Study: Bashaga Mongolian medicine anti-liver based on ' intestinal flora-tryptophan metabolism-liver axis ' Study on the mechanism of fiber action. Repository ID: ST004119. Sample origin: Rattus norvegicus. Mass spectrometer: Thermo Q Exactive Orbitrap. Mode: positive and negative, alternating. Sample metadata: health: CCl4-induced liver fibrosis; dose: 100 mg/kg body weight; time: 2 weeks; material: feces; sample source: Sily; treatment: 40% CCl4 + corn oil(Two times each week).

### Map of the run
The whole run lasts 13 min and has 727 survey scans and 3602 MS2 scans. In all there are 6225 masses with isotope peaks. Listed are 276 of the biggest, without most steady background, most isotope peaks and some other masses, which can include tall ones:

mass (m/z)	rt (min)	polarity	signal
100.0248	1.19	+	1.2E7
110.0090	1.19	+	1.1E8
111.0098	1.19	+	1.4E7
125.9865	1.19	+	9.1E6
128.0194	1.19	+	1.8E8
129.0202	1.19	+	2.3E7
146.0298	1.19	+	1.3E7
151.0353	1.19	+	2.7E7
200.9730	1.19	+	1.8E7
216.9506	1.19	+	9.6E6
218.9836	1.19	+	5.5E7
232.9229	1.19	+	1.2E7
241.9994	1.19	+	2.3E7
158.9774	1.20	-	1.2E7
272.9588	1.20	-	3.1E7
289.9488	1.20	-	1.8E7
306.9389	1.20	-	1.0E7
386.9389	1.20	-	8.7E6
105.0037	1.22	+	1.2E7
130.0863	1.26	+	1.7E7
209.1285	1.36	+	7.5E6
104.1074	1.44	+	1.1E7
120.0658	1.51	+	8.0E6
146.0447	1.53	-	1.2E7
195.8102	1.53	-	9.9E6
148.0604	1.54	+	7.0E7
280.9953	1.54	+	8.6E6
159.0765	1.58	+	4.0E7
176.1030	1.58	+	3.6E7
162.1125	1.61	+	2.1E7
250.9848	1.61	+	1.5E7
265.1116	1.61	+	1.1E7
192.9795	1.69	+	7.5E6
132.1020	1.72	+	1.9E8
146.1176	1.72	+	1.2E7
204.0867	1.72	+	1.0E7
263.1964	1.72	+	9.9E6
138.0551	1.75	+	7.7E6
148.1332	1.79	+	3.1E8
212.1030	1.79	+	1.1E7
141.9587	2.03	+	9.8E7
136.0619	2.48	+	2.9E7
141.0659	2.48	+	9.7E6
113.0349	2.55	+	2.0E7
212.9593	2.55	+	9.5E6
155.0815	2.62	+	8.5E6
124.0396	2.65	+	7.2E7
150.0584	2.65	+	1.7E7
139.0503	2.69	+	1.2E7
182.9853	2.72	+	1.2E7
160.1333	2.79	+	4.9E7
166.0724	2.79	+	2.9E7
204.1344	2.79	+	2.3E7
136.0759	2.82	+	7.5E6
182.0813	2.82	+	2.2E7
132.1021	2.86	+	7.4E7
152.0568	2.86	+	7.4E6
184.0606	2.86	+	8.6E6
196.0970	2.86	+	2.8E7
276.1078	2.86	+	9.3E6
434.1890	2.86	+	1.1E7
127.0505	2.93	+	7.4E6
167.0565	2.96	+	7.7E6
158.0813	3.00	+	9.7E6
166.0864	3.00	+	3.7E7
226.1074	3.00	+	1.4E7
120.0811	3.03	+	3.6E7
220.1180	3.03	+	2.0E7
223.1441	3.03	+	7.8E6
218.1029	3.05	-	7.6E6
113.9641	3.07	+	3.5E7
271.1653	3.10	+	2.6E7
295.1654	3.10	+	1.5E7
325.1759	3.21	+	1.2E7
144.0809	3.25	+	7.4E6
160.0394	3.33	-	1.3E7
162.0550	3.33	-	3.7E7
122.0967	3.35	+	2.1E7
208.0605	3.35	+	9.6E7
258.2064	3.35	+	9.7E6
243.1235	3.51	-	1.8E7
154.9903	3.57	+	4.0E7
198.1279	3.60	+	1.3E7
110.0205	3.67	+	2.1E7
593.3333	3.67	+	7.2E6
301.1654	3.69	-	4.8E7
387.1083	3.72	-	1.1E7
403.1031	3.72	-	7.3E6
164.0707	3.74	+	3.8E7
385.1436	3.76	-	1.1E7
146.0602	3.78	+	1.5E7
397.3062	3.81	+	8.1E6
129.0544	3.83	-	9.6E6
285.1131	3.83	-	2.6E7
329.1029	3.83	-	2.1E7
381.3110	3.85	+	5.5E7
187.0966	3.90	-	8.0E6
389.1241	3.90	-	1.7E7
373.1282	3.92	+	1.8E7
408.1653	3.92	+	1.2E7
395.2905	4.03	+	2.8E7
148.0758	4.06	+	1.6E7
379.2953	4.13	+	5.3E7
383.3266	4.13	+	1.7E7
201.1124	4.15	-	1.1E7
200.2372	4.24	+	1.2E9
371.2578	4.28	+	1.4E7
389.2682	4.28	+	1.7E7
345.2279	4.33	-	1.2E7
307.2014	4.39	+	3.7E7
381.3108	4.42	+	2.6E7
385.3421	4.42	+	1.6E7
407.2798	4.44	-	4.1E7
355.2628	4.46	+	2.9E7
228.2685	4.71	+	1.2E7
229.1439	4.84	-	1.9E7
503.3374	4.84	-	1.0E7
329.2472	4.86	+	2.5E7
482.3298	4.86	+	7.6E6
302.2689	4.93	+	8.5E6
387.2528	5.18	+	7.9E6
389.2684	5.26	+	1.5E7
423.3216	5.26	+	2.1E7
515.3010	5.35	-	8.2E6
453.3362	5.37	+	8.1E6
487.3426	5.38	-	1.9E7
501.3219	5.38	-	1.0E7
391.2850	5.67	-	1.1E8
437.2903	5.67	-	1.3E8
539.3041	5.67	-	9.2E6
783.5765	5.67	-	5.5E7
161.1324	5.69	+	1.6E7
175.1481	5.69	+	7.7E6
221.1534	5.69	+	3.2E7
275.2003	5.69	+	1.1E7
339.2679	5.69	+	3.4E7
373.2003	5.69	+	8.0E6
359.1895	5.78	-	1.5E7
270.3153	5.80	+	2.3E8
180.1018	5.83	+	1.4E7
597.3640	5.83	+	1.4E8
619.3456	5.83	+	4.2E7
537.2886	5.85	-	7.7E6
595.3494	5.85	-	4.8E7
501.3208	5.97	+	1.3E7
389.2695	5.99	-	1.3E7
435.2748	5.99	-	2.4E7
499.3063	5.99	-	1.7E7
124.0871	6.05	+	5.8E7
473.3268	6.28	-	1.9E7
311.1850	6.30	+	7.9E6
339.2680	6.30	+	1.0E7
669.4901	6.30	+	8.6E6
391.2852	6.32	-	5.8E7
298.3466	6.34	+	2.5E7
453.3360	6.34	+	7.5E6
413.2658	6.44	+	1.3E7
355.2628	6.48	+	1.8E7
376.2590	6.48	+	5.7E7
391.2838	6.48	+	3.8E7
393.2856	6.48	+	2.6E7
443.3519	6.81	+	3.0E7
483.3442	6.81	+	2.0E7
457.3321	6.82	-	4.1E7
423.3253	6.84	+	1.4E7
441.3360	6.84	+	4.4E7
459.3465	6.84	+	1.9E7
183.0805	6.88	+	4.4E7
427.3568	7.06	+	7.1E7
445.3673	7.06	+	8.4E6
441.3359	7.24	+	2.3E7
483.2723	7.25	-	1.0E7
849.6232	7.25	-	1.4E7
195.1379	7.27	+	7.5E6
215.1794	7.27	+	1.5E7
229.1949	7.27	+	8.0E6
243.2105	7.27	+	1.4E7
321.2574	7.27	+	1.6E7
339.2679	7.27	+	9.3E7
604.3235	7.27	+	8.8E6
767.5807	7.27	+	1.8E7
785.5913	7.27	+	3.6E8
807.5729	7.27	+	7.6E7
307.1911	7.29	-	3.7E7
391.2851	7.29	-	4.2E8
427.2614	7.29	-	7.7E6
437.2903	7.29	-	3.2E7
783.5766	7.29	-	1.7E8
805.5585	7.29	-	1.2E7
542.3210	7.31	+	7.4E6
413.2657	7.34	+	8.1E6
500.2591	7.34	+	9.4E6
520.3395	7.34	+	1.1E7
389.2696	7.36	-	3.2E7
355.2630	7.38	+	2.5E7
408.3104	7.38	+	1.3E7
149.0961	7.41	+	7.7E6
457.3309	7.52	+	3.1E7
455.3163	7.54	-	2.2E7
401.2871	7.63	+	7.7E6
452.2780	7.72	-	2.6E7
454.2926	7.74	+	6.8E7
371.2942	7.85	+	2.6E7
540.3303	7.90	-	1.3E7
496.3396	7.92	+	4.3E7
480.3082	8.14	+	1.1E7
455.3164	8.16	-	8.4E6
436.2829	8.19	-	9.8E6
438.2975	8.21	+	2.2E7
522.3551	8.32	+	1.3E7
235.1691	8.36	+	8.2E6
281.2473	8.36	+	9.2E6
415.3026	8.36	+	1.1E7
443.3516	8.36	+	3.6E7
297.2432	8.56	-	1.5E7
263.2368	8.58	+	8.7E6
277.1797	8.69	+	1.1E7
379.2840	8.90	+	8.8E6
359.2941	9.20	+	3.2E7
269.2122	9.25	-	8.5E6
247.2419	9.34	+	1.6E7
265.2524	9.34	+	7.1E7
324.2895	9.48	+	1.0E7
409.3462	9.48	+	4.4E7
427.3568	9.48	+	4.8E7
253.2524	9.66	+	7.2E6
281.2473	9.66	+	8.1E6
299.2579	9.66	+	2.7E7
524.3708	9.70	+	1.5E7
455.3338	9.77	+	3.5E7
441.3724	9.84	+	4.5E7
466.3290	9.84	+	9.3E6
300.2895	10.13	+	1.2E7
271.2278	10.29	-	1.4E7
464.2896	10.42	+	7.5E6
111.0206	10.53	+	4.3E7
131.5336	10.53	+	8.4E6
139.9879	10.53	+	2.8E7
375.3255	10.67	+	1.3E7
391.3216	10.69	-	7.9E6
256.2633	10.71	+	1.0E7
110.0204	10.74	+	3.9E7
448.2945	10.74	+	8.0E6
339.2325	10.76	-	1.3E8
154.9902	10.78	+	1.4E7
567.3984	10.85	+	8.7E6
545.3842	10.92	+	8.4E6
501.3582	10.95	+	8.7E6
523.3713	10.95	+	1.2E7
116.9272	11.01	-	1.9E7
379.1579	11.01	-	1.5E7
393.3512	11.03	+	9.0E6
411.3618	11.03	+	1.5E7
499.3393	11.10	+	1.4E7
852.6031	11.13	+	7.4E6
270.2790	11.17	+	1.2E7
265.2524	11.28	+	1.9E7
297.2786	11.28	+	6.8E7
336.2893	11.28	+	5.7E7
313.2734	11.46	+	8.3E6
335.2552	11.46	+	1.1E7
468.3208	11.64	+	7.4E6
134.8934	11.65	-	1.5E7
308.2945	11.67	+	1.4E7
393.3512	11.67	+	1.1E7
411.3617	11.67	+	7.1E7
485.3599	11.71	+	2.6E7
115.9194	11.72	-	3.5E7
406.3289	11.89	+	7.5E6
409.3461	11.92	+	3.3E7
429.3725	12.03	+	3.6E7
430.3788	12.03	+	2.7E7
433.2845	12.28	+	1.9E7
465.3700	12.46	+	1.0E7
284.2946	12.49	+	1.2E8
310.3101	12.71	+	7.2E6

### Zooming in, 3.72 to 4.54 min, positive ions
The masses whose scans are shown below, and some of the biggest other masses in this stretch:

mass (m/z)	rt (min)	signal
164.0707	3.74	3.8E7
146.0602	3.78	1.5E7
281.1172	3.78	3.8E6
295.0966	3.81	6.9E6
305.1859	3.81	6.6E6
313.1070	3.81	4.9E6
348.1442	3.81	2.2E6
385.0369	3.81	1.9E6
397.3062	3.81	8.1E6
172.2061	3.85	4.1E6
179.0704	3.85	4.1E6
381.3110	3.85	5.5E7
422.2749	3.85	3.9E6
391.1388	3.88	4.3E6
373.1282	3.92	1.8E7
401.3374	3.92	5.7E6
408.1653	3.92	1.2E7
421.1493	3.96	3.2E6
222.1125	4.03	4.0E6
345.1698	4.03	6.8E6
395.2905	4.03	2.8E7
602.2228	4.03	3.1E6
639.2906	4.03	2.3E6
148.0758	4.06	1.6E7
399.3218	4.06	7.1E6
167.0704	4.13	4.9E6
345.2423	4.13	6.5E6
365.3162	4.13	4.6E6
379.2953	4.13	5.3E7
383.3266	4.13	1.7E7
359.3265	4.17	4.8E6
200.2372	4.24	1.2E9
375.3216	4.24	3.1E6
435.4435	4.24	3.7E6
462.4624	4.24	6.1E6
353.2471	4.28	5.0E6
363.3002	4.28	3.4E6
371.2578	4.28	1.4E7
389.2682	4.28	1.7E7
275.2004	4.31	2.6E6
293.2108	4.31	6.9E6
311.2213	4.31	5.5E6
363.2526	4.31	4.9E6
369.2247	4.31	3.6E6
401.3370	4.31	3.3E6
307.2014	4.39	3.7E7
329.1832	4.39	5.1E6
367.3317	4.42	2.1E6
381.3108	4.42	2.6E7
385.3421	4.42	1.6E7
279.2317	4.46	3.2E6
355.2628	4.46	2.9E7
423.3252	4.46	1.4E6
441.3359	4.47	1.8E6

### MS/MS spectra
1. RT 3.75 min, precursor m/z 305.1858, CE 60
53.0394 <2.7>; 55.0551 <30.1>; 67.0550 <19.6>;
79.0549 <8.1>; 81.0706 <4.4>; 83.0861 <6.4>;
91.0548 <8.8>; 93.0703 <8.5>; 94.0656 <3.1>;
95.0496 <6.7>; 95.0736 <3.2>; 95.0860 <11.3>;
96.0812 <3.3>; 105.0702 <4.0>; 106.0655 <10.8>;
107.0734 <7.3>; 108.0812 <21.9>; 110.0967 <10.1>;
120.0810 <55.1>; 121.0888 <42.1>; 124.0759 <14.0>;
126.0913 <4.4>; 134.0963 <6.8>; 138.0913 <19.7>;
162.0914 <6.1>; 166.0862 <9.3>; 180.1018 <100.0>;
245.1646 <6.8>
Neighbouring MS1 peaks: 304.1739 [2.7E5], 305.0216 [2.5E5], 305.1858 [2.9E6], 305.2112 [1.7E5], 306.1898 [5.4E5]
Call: Ion formula probably C17H25N2O3+.
Annotated peaks: m/z 55.0551 C4H7+ | m/z 67.0550 C5H7+ | m/z 79.0549 C6H7+ | m/z 81.0706 C6H9+ | m/z 83.0861 C6H11+ | m/z 91.0548 C7H7+ | m/z 93.0703 C7H9+ | m/z 95.0496 C6H7O+ | m/z 95.0860 C7H11+ | m/z 105.0702 C8H9+ | m/z 106.0655 C7H8N+ | m/z 108.0812 C7H10N+ | m/z 110.0967 C7H12N+ | m/z 120.0810 C8H10N+ | m/z 121.0888 C8H11N+• | m/z 124.0759 C7H10NO+ | m/z 126.0913 C7H12NO+ | m/z 134.0963 C9H12N+ | m/z 138.0913 C8H12NO+ | m/z 162.0914 C10H12NO+ | m/z 166.0862 C9H12NO2+ | m/z 180.1018 C10H14NO2+

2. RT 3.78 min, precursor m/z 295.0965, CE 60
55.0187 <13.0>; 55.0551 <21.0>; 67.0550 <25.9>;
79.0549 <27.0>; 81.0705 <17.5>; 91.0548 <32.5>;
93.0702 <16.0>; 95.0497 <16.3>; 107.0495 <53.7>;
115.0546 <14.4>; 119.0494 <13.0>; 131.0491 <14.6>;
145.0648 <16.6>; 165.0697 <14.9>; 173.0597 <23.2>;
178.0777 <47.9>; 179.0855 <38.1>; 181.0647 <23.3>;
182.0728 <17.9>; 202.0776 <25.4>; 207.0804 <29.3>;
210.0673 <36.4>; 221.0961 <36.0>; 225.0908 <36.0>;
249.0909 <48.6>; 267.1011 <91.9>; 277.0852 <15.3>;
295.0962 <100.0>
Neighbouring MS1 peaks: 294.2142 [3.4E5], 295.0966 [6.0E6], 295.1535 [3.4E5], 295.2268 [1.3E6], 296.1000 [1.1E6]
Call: The ion is C18H15O4+.
Annotated peaks: m/z 55.0187 C3H3O+ | m/z 55.0551 C4H7+ | m/z 67.0550 C5H7+ | m/z 79.0549 C6H7+ | m/z 81.0705 C6H9+ | m/z 91.0548 C7H7+ | m/z 93.0702 C7H9+ | m/z 95.0497 C6H7O+ | m/z 107.0495 C7H7O+ | m/z 115.0546 C9H7+ | m/z 119.0494 C8H7O+ | m/z 131.0491 C9H7O+ | m/z 145.0648 C10H9O+ | m/z 165.0697 C13H9+ | m/z 173.0597 C11H9O2+ | m/z 178.0777 C14H10+• | m/z 179.0855 C14H11+ | m/z 181.0647 C13H9O+ | m/z 182.0728 C13H10O+• | m/z 202.0776 C16H10+• | m/z 207.0804 C15H11O+ | m/z 221.0961 C16H13O+ | m/z 295.0962 C18H15O4+ precursor

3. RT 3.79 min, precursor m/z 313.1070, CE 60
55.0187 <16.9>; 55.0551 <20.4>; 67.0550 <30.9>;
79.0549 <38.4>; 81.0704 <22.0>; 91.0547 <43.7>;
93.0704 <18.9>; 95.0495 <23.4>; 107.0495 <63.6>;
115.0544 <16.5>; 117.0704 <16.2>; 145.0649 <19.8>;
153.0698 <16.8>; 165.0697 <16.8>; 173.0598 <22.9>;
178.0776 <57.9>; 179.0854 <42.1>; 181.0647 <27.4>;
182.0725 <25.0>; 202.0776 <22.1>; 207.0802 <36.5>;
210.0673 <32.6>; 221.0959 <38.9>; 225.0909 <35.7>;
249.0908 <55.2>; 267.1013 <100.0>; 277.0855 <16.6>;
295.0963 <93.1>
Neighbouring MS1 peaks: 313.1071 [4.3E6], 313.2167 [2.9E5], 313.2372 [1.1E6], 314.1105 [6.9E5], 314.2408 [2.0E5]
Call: The ion is C18H17O5+.
Annotated peaks: m/z 55.0187 C3H3O+ | m/z 55.0551 C4H7+ | m/z 67.0550 C5H7+ | m/z 79.0549 C6H7+ | m/z 81.0704 C6H9+ | m/z 91.0547 C7H7+ | m/z 93.0704 C7H9+ | m/z 95.0495 C6H7O+ | m/z 107.0495 C7H7O+ | m/z 115.0544 C9H7+ | m/z 117.0704 C9H9+ | m/z 145.0649 C10H9O+ | m/z 153.0698 C12H9+ | m/z 165.0697 C13H9+ | m/z 173.0598 C11H9O2+ | m/z 178.0776 C14H10+• | m/z 179.0854 C14H11+ | m/z 181.0647 C13H9O+ | m/z 182.0725 C13H10O+• | m/z 202.0776 C16H10+•

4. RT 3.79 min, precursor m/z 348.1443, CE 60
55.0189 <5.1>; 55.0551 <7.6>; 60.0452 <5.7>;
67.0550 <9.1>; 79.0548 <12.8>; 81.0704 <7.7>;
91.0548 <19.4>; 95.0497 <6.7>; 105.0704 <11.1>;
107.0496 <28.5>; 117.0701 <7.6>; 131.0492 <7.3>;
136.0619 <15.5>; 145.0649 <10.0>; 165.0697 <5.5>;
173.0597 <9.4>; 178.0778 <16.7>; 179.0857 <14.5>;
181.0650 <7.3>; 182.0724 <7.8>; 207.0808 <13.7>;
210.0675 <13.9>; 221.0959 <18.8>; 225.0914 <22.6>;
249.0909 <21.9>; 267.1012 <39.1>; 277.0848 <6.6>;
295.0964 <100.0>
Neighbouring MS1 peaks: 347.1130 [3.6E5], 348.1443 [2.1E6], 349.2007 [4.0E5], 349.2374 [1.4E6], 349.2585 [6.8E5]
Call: Likely formula C18H18O6 ([M+NH4]+, ion C18H22NO6+).

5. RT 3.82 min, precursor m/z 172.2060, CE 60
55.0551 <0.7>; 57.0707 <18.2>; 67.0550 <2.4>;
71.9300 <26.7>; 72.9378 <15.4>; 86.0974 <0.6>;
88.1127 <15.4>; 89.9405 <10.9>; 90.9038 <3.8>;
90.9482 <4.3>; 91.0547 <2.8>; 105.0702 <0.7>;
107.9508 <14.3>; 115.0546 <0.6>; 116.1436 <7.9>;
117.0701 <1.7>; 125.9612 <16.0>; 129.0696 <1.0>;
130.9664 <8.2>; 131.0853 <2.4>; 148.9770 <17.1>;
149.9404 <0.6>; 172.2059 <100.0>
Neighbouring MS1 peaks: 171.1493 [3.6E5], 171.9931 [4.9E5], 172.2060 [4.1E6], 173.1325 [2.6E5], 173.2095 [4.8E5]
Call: Ion formula probably C11H26N+.

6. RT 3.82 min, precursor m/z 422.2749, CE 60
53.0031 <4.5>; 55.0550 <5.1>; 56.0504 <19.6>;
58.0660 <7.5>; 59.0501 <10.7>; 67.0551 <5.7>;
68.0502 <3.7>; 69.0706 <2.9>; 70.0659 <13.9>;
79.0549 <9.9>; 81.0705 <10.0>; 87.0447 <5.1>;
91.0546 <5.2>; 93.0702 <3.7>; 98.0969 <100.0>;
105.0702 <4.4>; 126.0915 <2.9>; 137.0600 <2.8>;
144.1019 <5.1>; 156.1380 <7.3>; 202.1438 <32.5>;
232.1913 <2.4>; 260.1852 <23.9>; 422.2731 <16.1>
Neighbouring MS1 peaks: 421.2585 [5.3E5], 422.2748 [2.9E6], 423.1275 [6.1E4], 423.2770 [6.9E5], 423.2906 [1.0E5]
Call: By mass alone: 98.0969 C6H12N+, 91.0546 C7H7+, 87.0447 C4H7O2+, 81.0705 C6H9+, 79.0549 C6H7+, 70.0659 C4H8N+. No confident formula. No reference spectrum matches.

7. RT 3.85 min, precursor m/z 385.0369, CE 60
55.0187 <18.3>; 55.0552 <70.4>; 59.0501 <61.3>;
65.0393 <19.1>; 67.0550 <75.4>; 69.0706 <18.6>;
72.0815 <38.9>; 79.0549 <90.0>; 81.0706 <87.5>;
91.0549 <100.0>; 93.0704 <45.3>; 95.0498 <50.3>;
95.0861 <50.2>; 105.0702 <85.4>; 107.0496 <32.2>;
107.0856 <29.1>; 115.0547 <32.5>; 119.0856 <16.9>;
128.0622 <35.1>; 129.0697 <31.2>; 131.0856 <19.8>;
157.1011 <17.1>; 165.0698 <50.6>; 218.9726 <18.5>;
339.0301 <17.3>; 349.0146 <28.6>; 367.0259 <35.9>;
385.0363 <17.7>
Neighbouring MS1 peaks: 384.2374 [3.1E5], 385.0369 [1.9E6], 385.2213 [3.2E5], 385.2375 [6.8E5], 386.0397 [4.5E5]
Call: By mass alone: 131.0856 C10H11+, 119.0856 C9H11+, 115.0547 C9H7+, 107.0856 C8H11+, 107.0496 C7H7O+, 105.0702 C8H9+, 95.0861 C7H11+, 95.0498 C6H7O+, 93.0704 C7H9+, 91.0549 C7H7+, 81.0706 C6H9+, 79.0549 C6H7+, 72.0815 C4H10N+, 69.0706 C5H9+, 67.0550 C5H7+, 65.0393 C5H5+. Formula candidates: C11H17N2O9S2+ 0.44; C10H13N2O14+ 0.23. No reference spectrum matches. The spectrum may be mixed.

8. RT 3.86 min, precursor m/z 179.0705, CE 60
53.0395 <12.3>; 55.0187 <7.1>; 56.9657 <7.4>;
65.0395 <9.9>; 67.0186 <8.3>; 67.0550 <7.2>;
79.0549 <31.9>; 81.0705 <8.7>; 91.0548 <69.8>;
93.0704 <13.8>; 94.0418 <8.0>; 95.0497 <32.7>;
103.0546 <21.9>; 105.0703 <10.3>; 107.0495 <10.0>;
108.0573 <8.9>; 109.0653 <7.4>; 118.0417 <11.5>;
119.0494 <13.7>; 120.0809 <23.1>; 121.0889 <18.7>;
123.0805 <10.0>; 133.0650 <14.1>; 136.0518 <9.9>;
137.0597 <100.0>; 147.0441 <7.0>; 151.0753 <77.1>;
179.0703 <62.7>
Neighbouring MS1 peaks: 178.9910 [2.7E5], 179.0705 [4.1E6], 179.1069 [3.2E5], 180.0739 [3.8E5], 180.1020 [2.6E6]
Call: Mass differences fit CO to 151.0753, C2H2O to 137.0597, CH2O2 to 133.0650, C3H2O3 to 93.0704. By mass alone: 133.0650 C9H9O+, 123.0805 C8H11O+, 109.0653 C7H9O+, 107.0495 C7H7O+, 105.0703 C8H9+, 103.0546 C8H7+, 95.0497 C6H7O+, 93.0704 C7H9+, 91.0548 C7H7+, 81.0705 C6H9+, 79.0549 C6H7+, 67.0550 C5H7+, 67.0186 C4H3O+. No confident formula. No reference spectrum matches.

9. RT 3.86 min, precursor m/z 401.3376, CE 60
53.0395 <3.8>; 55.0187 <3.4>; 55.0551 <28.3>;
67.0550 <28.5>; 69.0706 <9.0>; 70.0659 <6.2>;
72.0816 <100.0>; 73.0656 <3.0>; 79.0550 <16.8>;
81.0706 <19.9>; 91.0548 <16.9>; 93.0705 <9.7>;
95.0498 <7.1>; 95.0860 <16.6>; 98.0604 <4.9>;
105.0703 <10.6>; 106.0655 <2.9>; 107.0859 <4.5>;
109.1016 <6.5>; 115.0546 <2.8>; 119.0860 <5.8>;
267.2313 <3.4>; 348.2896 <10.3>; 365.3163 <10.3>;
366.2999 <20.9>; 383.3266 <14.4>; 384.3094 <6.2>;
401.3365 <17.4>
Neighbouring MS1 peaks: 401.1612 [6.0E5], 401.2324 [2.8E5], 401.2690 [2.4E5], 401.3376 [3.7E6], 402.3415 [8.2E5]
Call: Likely formula C22H44N2O4 ([M+H]+, ion C22H45N2O4+).
Annotated peaks: m/z 55.0551 C4H7+ | m/z 67.0550 C5H7+ | m/z 69.0706 C5H9+ | m/z 70.0659 C4H8N+ | m/z 72.0816 C4H10N+ | m/z 79.0550 C6H7+ | m/z 81.0706 C6H9+ | m/z 91.0548 C7H7+ | m/z 93.0705 C7H9+ | m/z 95.0498 C6H7O+ | m/z 95.0860 C7H11+ | m/z 98.0604 C5H8NO+ | m/z 105.0703 C8H9+ | m/z 107.0859 C8H11+ | m/z 109.1016 C8H13+ | m/z 119.0860 C9H11+ | m/z 401.3365 C22H45N2O4+ precursor

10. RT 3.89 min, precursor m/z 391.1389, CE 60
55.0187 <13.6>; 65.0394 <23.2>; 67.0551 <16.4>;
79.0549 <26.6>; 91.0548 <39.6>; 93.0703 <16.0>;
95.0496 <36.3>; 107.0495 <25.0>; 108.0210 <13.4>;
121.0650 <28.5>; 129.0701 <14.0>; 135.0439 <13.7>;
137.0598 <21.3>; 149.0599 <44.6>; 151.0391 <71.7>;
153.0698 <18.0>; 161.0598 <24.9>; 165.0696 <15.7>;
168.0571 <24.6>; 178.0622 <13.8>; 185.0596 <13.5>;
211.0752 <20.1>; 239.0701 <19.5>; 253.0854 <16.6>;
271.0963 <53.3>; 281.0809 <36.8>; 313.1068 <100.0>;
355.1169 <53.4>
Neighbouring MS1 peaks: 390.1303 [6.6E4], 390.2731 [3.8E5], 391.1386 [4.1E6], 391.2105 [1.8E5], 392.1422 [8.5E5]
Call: Ion formula probably C20H23O8+.
Annotated peaks: m/z 55.0187 C3H3O+ | m/z 65.0394 C5H5+ | m/z 67.0551 C5H7+ | m/z 79.0549 C6H7+ | m/z 91.0548 C7H7+ | m/z 93.0703 C7H9+ | m/z 95.0496 C6H7O+ | m/z 107.0495 C7H7O+ | m/z 108.0210 C6H4O2+• | m/z 121.0650 C8H9O+ | m/z 129.0701 C10H9+ | m/z 135.0439 C8H7O2+ | m/z 137.0598 C8H9O2+ | m/z 149.0599 C9H9O2+ | m/z 151.0391 C8H7O3+ | m/z 153.0698 C12H9+ | m/z 161.0598 C10H9O2+ | m/z 165.0696 C13H9+ | m/z 168.0571 C12H8O+• | m/z 185.0596 C12H9O2+

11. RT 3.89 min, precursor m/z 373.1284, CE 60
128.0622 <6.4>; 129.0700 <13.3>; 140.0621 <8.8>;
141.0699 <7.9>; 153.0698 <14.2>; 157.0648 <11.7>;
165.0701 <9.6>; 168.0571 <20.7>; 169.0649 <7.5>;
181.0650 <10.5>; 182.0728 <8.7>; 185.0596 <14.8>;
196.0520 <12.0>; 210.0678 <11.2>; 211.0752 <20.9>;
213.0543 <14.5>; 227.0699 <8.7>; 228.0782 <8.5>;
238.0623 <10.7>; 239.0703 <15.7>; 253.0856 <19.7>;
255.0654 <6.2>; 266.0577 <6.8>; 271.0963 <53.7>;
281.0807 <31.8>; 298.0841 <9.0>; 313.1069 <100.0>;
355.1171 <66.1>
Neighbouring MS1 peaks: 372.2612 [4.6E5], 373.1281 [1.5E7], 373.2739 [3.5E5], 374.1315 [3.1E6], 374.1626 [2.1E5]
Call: Ion formula probably C20H21O7+. This ion alone may not settle the call.

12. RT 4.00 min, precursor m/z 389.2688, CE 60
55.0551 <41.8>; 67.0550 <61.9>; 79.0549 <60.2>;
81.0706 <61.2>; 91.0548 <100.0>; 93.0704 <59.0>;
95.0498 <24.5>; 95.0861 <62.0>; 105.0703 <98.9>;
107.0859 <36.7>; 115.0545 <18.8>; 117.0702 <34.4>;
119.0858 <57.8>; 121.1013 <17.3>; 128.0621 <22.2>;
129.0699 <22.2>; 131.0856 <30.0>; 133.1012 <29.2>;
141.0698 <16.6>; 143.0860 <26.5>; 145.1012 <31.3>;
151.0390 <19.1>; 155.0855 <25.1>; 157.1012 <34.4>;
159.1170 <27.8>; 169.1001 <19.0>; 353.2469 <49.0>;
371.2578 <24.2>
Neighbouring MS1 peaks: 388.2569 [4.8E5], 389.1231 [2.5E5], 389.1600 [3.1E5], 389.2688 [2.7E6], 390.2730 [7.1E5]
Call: The ion is C24H37O4+.
Annotated peaks: m/z 55.0551 C4H7+ | m/z 67.0550 C5H7+ | m/z 79.0549 C6H7+ | m/z 81.0706 C6H9+ | m/z 91.0548 C7H7+ | m/z 93.0704 C7H9+ | m/z 95.0498 C6H7O+ | m/z 95.0861 C7H11+ | m/z 105.0703 C8H9+ | m/z 107.0859 C8H11+ | m/z 115.0545 C9H7+ | m/z 117.0702 C9H9+ | m/z 119.0858 C9H11+ | m/z 121.1013 C9H13+ | m/z 128.0621 C10H8+• | m/z 129.0699 C10H9+ | m/z 131.0856 C10H11+ | m/z 133.1012 C10H13+ | m/z 141.0698 C11H9+ | m/z 143.0860 C11H11+ | m/z 145.1012 C11H13+ | m/z 151.0390 C8H7O3+ | m/z 155.0855 C12H11+ | m/z 157.1012 C12H13+ | m/z 159.1170 C12H15+

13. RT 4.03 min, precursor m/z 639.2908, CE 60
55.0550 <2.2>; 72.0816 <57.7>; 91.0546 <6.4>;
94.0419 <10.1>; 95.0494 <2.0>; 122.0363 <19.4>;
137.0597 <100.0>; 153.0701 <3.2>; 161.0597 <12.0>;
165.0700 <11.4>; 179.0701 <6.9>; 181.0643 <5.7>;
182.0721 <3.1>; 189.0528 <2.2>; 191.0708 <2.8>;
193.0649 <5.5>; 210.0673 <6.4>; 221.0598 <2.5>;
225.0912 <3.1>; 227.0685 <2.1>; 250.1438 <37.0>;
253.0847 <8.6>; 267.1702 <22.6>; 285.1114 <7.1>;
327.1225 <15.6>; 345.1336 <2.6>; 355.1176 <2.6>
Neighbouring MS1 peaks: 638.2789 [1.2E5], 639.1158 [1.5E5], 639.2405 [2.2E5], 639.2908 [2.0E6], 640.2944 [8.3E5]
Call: By mass alone: 91.0546 C7H7+, 72.0816 C4H10N+. No confident formula. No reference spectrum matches.

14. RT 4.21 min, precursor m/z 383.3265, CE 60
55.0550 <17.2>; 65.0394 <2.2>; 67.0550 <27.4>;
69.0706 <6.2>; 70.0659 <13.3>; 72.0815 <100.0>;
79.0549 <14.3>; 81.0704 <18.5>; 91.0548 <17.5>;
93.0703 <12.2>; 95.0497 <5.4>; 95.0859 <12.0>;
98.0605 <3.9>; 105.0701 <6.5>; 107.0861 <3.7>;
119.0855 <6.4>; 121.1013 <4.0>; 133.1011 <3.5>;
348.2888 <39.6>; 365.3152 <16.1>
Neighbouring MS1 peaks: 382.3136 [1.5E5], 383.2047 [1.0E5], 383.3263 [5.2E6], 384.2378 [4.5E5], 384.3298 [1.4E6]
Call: Likely formula C22H42N2O3 ([M+H]+, ion C22H43N2O3+).
Annotated peaks: m/z 55.0550 C4H7+ | m/z 67.0550 C5H7+ | m/z 69.0706 C5H9+ | m/z 70.0659 C4H8N+ | m/z 72.0815 C4H10N+ | m/z 79.0549 C6H7+ | m/z 81.0704 C6H9+ | m/z 91.0548 C7H7+ | m/z 93.0703 C7H9+ | m/z 95.0497 C6H7O+ | m/z 95.0859 C7H11+ | m/z 105.0701 C8H9+ | m/z 119.0855 C9H11+ | m/z 121.1013 C9H13+

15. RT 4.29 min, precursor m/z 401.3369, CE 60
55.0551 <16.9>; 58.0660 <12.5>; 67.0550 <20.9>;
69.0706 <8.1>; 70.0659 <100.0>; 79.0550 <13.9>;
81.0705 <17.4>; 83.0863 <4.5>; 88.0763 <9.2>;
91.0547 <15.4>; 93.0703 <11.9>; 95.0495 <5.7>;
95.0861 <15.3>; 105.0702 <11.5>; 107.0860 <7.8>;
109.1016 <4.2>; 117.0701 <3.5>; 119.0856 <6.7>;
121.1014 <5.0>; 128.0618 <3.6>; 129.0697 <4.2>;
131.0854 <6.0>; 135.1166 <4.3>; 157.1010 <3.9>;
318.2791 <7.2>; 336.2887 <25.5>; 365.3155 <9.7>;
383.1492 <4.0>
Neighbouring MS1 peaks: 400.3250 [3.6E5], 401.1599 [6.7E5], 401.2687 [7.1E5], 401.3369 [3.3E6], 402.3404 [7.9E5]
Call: Ion formula probably C22H45N2O4+.
Annotated peaks: m/z 55.0551 C4H7+ | m/z 58.0660 C3H8N+ | m/z 67.0550 C5H7+ | m/z 69.0706 C5H9+ | m/z 70.0659 C4H8N+ | m/z 79.0550 C6H7+ | m/z 81.0705 C6H9+ | m/z 83.0863 C6H11+ | m/z 88.0763 C4H10NO+ | m/z 91.0547 C7H7+ | m/z 93.0703 C7H9+ | m/z 95.0495 C6H7O+ | m/z 95.0861 C7H11+ | m/z 105.0702 C8H9+ | m/z 107.0860 C8H11+ | m/z 109.1016 C8H13+ | m/z 119.0856 C9H11+ | m/z 121.1014 C9H13+ | m/z 129.0697 C10H9+ | m/z 131.0854 C10H11+ | m/z 135.1166 C10H15+

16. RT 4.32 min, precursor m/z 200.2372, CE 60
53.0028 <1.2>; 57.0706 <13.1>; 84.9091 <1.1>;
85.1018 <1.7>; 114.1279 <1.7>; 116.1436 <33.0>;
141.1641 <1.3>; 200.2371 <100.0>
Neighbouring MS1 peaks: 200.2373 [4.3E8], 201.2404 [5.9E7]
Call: The ion is C13H30N+. Class: Organonitrogen compounds.
Annotated peaks: m/z 57.0706 C4H9+ | m/z 85.1018 C6H13+ | m/z 114.1279 C7H16N+ | m/z 116.1436 C7H18N+ | m/z 141.1641 C10H21+ | m/z 200.2371 C13H30N+ precursor

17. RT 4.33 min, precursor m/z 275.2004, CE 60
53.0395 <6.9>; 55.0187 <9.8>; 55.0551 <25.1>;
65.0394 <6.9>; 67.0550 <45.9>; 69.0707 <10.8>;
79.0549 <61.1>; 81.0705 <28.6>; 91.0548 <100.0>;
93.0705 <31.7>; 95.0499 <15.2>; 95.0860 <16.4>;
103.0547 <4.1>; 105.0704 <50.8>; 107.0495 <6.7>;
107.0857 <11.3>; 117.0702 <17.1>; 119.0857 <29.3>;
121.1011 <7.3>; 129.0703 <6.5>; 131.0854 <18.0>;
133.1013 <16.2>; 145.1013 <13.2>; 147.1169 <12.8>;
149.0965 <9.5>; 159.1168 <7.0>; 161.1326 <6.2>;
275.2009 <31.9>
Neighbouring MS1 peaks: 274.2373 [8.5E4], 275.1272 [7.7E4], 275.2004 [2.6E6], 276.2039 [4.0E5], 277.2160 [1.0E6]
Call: The ion is C18H27O2+. Class: Fatty Acyls.
Annotated peaks: m/z 53.0395 C4H5+ | m/z 55.0187 C3H3O+ | m/z 55.0551 C4H7+ | m/z 65.0394 C5H5+ | m/z 67.0550 C5H7+ | m/z 69.0707 C5H9+ | m/z 79.0549 C6H7+ | m/z 81.0705 C6H9+ | m/z 91.0548 C7H7+ | m/z 93.0705 C7H9+ | m/z 95.0499 C6H7O+ | m/z 95.0860 C7H11+ | m/z 103.0547 C8H7+ | m/z 105.0704 C8H9+ | m/z 107.0495 C7H7O+ | m/z 107.0857 C8H11+ | m/z 117.0702 C9H9+ | m/z 119.0857 C9H11+ | m/z 121.1011 C9H13+ | m/z 129.0703 C10H9+ | m/z 131.0854 C10H11+ | m/z 133.1013 C10H13+ | m/z 145.1013 C11H13+ | m/z 147.1169 C11H15+ | m/z 149.0965 C10H13O+ | m/z 159.1168 C12H15+ | m/z 161.1326 C12H17+ | m/z 275.2009 C18H27O2+ precursor

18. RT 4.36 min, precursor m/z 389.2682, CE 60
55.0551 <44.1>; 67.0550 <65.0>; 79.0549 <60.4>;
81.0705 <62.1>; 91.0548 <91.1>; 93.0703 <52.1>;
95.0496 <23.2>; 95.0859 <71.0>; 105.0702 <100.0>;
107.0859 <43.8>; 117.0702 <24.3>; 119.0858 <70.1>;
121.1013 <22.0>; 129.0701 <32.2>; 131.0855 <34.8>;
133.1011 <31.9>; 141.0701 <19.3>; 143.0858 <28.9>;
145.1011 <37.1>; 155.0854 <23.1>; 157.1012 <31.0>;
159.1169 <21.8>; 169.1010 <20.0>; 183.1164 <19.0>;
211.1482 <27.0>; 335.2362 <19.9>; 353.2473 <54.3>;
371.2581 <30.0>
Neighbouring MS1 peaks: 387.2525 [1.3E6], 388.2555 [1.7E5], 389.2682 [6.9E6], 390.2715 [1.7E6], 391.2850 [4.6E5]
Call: The ion is C24H37O4+.
Annotated peaks: m/z 55.0551 C4H7+ | m/z 67.0550 C5H7+ | m/z 79.0549 C6H7+ | m/z 81.0705 C6H9+ | m/z 91.0548 C7H7+ | m/z 93.0703 C7H9+ | m/z 95.0496 C6H7O+ | m/z 95.0859 C7H11+ | m/z 105.0702 C8H9+ | m/z 107.0859 C8H11+ | m/z 117.0702 C9H9+ | m/z 119.0858 C9H11+ | m/z 121.1013 C9H13+ | m/z 129.0701 C10H9+ | m/z 131.0855 C10H11+ | m/z 133.1011 C10H13+ | m/z 141.0701 C11H9+ | m/z 143.0858 C11H11+ | m/z 145.1011 C11H13+ | m/z 155.0854 C12H11+ | m/z 157.1012 C12H13+ | m/z 159.1169 C12H15+ | m/z 169.1010 C13H13+ | m/z 211.1482 C16H19+

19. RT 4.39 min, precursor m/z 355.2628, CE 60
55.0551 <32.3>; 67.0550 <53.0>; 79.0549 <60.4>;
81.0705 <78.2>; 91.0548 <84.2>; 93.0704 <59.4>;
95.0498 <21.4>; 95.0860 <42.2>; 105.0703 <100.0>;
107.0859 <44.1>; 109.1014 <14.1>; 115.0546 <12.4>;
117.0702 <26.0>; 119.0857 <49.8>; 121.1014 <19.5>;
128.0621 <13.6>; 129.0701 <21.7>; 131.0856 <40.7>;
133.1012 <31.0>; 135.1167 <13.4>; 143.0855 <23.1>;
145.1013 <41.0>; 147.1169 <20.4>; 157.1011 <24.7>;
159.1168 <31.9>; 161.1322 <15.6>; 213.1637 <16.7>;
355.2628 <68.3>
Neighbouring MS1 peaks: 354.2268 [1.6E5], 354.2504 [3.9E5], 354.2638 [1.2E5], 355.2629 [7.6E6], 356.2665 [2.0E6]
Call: The ion is C24H35O2+. Class: Steroids and steroid derivatives.
Annotated peaks: m/z 55.0551 C4H7+ | m/z 67.0550 C5H7+ | m/z 79.0549 C6H7+ | m/z 81.0705 C6H9+ | m/z 91.0548 C7H7+ | m/z 93.0704 C7H9+ | m/z 95.0498 C6H7O+ | m/z 95.0860 C7H11+ | m/z 105.0703 C8H9+ | m/z 107.0859 C8H11+ | m/z 109.1014 C8H13+ | m/z 115.0546 C9H7+ | m/z 117.0702 C9H9+ | m/z 119.0857 C9H11+ | m/z 121.1014 C9H13+ | m/z 128.0621 C10H8+• | m/z 129.0701 C10H9+ | m/z 131.0856 C10H11+ | m/z 133.1012 C10H13+ | m/z 135.1167 C10H15+ | m/z 143.0855 C11H11+ | m/z 145.1013 C11H13+ | m/z 147.1169 C11H15+ | m/z 157.1011 C12H13+ | m/z 159.1168 C12H15+ | m/z 161.1322 C12H17+ | m/z 213.1637 C16H21+ | m/z 355.2628 C24H35O2+ precursor

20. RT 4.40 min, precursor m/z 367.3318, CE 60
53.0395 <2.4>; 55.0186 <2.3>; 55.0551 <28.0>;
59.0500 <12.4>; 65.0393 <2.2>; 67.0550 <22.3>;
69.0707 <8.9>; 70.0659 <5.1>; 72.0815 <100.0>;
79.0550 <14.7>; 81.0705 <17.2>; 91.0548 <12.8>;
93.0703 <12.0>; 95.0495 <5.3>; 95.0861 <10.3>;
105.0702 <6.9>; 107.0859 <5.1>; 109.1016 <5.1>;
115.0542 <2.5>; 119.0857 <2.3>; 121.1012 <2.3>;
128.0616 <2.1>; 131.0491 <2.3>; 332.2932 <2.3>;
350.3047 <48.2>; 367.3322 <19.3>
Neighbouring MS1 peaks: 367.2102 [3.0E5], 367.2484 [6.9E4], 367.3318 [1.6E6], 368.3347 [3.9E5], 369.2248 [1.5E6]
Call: Likely formula C22H42N2O2 ([M+H]+, ion C22H43N2O2+).
Annotated peaks: m/z 55.0551 C4H7+ | m/z 59.0500 C3H7O+ | m/z 67.0550 C5H7+ | m/z 69.0707 C5H9+ | m/z 70.0659 C4H8N+ | m/z 72.0815 C4H10N+ | m/z 79.0550 C6H7+ | m/z 81.0705 C6H9+ | m/z 91.0548 C7H7+ | m/z 93.0703 C7H9+ | m/z 95.0495 C6H7O+ | m/z 95.0861 C7H11+ | m/z 105.0702 C8H9+ | m/z 107.0859 C8H11+ | m/z 109.1016 C8H13+ | m/z 367.3322 C22H43N2O2+ precursor

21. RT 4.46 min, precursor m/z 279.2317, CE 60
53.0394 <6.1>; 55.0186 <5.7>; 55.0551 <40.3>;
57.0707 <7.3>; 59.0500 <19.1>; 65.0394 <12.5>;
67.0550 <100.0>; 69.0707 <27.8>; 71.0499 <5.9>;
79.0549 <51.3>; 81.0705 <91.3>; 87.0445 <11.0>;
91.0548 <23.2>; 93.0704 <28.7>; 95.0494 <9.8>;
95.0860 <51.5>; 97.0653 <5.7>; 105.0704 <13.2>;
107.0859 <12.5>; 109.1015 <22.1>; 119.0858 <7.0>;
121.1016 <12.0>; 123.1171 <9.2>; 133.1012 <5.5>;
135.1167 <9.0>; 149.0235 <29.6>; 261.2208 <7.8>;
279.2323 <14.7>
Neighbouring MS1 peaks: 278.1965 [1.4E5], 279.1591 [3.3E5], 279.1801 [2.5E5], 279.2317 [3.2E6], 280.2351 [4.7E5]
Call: The ion is C18H31O2+. Class: Fatty Acyls.
Annotated peaks: m/z 53.0394 C4H5+ | m/z 55.0186 C3H3O+ | m/z 55.0551 C4H7+ | m/z 57.0707 C4H9+ | m/z 59.0500 C3H7O+ | m/z 65.0394 C5H5+ | m/z 67.0550 C5H7+ | m/z 69.0707 C5H9+ | m/z 71.0499 C4H7O+ | m/z 79.0549 C6H7+ | m/z 81.0705 C6H9+ | m/z 87.0445 C4H7O2+ | m/z 91.0548 C7H7+ | m/z 93.0704 C7H9+ | m/z 95.0494 C6H7O+ | m/z 95.0860 C7H11+ | m/z 97.0653 C6H9O+ | m/z 105.0704 C8H9+ | m/z 107.0859 C8H11+ | m/z 109.1015 C8H13+ | m/z 119.0858 C9H11+ | m/z 121.1016 C9H13+ | m/z 123.1171 C9H15+ | m/z 133.1012 C10H13+ | m/z 135.1167 C10H15+ | m/z 279.2323 C18H31O2+ precursor

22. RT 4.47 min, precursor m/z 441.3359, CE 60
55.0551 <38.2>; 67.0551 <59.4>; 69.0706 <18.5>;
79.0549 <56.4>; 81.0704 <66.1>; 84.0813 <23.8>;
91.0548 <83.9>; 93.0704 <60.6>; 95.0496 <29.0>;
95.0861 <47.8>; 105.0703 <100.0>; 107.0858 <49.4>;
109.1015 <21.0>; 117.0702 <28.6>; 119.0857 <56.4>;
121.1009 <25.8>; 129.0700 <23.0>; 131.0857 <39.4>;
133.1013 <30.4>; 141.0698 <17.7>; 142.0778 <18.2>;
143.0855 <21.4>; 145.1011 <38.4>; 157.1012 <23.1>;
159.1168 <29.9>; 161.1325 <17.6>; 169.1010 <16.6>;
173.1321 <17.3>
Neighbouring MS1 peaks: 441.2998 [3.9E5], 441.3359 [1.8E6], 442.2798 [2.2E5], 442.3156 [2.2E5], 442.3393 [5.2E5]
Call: Formula only (level 4): ion C29H45O3+; adduct uncertain.
Annotated peaks: m/z 55.0551 C4H7+ | m/z 67.0551 C5H7+ | m/z 69.0706 C5H9+ | m/z 79.0549 C6H7+ | m/z 81.0704 C6H9+ | m/z 91.0548 C7H7+ | m/z 93.0704 C7H9+ | m/z 95.0496 C6H7O+ | m/z 95.0861 C7H11+ | m/z 105.0703 C8H9+ | m/z 107.0858 C8H11+ | m/z 109.1015 C8H13+ | m/z 117.0702 C9H9+ | m/z 119.0857 C9H11+ | m/z 121.1009 C9H13+ | m/z 129.0700 C10H9+ | m/z 131.0857 C10H11+ | m/z 133.1013 C10H13+ | m/z 141.0698 C11H9+ | m/z 142.0778 C11H10+• | m/z 143.0855 C11H11+ | m/z 145.1011 C11H13+ | m/z 157.1012 C12H13+ | m/z 159.1168 C12H15+ | m/z 161.1325 C12H17+ | m/z 169.1010 C13H13+

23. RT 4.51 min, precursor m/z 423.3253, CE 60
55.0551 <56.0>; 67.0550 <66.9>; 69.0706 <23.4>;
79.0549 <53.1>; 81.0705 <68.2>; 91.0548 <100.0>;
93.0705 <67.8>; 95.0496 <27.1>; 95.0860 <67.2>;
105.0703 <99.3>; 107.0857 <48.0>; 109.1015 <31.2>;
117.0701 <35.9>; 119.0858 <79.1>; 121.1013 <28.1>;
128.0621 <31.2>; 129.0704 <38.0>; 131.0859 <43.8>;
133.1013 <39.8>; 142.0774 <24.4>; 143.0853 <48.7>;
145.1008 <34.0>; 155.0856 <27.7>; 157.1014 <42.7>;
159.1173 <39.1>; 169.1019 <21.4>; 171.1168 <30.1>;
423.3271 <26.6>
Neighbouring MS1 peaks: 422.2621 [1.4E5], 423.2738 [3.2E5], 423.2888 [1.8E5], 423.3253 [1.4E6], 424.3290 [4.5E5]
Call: The ion is C29H43O2+.
Annotated peaks: m/z 55.0551 C4H7+ | m/z 67.0550 C5H7+ | m/z 69.0706 C5H9+ | m/z 79.0549 C6H7+ | m/z 81.0705 C6H9+ | m/z 91.0548 C7H7+ | m/z 93.0705 C7H9+ | m/z 95.0496 C6H7O+ | m/z 95.0860 C7H11+ | m/z 105.0703 C8H9+ | m/z 107.0857 C8H11+ | m/z 109.1015 C8H13+ | m/z 117.0701 C9H9+ | m/z 119.0858 C9H11+ | m/z 121.1013 C9H13+ | m/z 128.0621 C10H8+• | m/z 129.0704 C10H9+ | m/z 131.0859 C10H11+ | m/z 133.1013 C10H13+ | m/z 142.0774 C11H10+• | m/z 143.0853 C11H11+ | m/z 155.0856 C12H11+ | m/z 157.1014 C12H13+ | m/z 159.1173 C12H15+ | m/z 169.1019 C13H13+ | m/z 171.1168 C13H15+ | m/z 423.3271 C29H43O2+ precursor

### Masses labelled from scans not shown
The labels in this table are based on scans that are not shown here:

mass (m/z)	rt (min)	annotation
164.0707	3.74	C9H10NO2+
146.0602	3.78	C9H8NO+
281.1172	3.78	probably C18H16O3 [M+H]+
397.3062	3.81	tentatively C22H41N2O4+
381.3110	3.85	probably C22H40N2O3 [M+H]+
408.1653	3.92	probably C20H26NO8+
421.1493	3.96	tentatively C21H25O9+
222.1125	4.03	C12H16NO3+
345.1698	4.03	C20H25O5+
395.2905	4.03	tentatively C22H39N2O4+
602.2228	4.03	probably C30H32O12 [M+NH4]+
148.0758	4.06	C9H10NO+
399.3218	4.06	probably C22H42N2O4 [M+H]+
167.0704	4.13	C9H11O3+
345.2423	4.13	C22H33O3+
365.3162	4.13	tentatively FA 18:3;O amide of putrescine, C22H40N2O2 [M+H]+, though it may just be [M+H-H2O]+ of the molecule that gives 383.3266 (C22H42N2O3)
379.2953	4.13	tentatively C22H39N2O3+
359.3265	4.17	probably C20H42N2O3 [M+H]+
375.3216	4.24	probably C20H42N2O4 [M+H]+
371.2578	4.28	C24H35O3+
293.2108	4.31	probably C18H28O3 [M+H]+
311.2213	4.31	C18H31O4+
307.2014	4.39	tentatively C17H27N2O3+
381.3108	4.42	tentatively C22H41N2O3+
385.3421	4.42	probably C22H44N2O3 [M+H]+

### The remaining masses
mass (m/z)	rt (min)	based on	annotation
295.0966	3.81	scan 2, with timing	probably [M+H-2H2O]+ of the molecule that gives 348.1442 (C18H18O6)
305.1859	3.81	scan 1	tentatively C17H25N2O3+
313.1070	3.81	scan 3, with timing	probably [M+H-H2O]+ of the molecule that gives 348.1442 (C18H18O6)
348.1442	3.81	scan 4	probably C18H18O6 [M+NH4]+
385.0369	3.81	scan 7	unknown
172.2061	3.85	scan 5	tentatively C11H26N+
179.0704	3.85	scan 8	unknown
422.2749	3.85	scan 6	unknown
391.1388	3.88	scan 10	tentatively C20H23O8+
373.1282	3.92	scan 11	tentatively C20H21O7+
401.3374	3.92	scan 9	probably C22H44N2O4 [M+H]+
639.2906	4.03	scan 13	unknown
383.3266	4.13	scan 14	probably C22H42N2O3 [M+H]+
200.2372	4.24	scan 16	C13H30N+
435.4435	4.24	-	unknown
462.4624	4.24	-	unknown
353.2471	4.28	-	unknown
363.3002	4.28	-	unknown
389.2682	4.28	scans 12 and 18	C24H37O4+
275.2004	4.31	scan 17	C18H27O2+
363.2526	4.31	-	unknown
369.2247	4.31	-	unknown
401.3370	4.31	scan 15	tentatively C22H45N2O4+
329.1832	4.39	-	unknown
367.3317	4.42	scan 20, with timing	probably [M+H-H2O]+ of the molecule that gives 385.3421 (C22H44N2O3)
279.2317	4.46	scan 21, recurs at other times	C18H31O2+ (perhaps background, or a peak's tail)
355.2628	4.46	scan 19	C24H35O2+
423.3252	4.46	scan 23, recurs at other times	C29H43O2+ (perhaps background, or a peak's tail)
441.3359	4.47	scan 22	C29H45O3+

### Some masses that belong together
- At 3.81 min, 3 masses probably come from one molecule, C18H18O6: 348.1442 [M+NH4]+, 313.1070 [M+H-H2O]+ and 295.0966 [M+H-2H2O]+.
- At 4.42 min, 2 masses probably come from one molecule, C22H44N2O3: 385.3421 [M+H]+ and 367.3317 [M+H-H2O]+.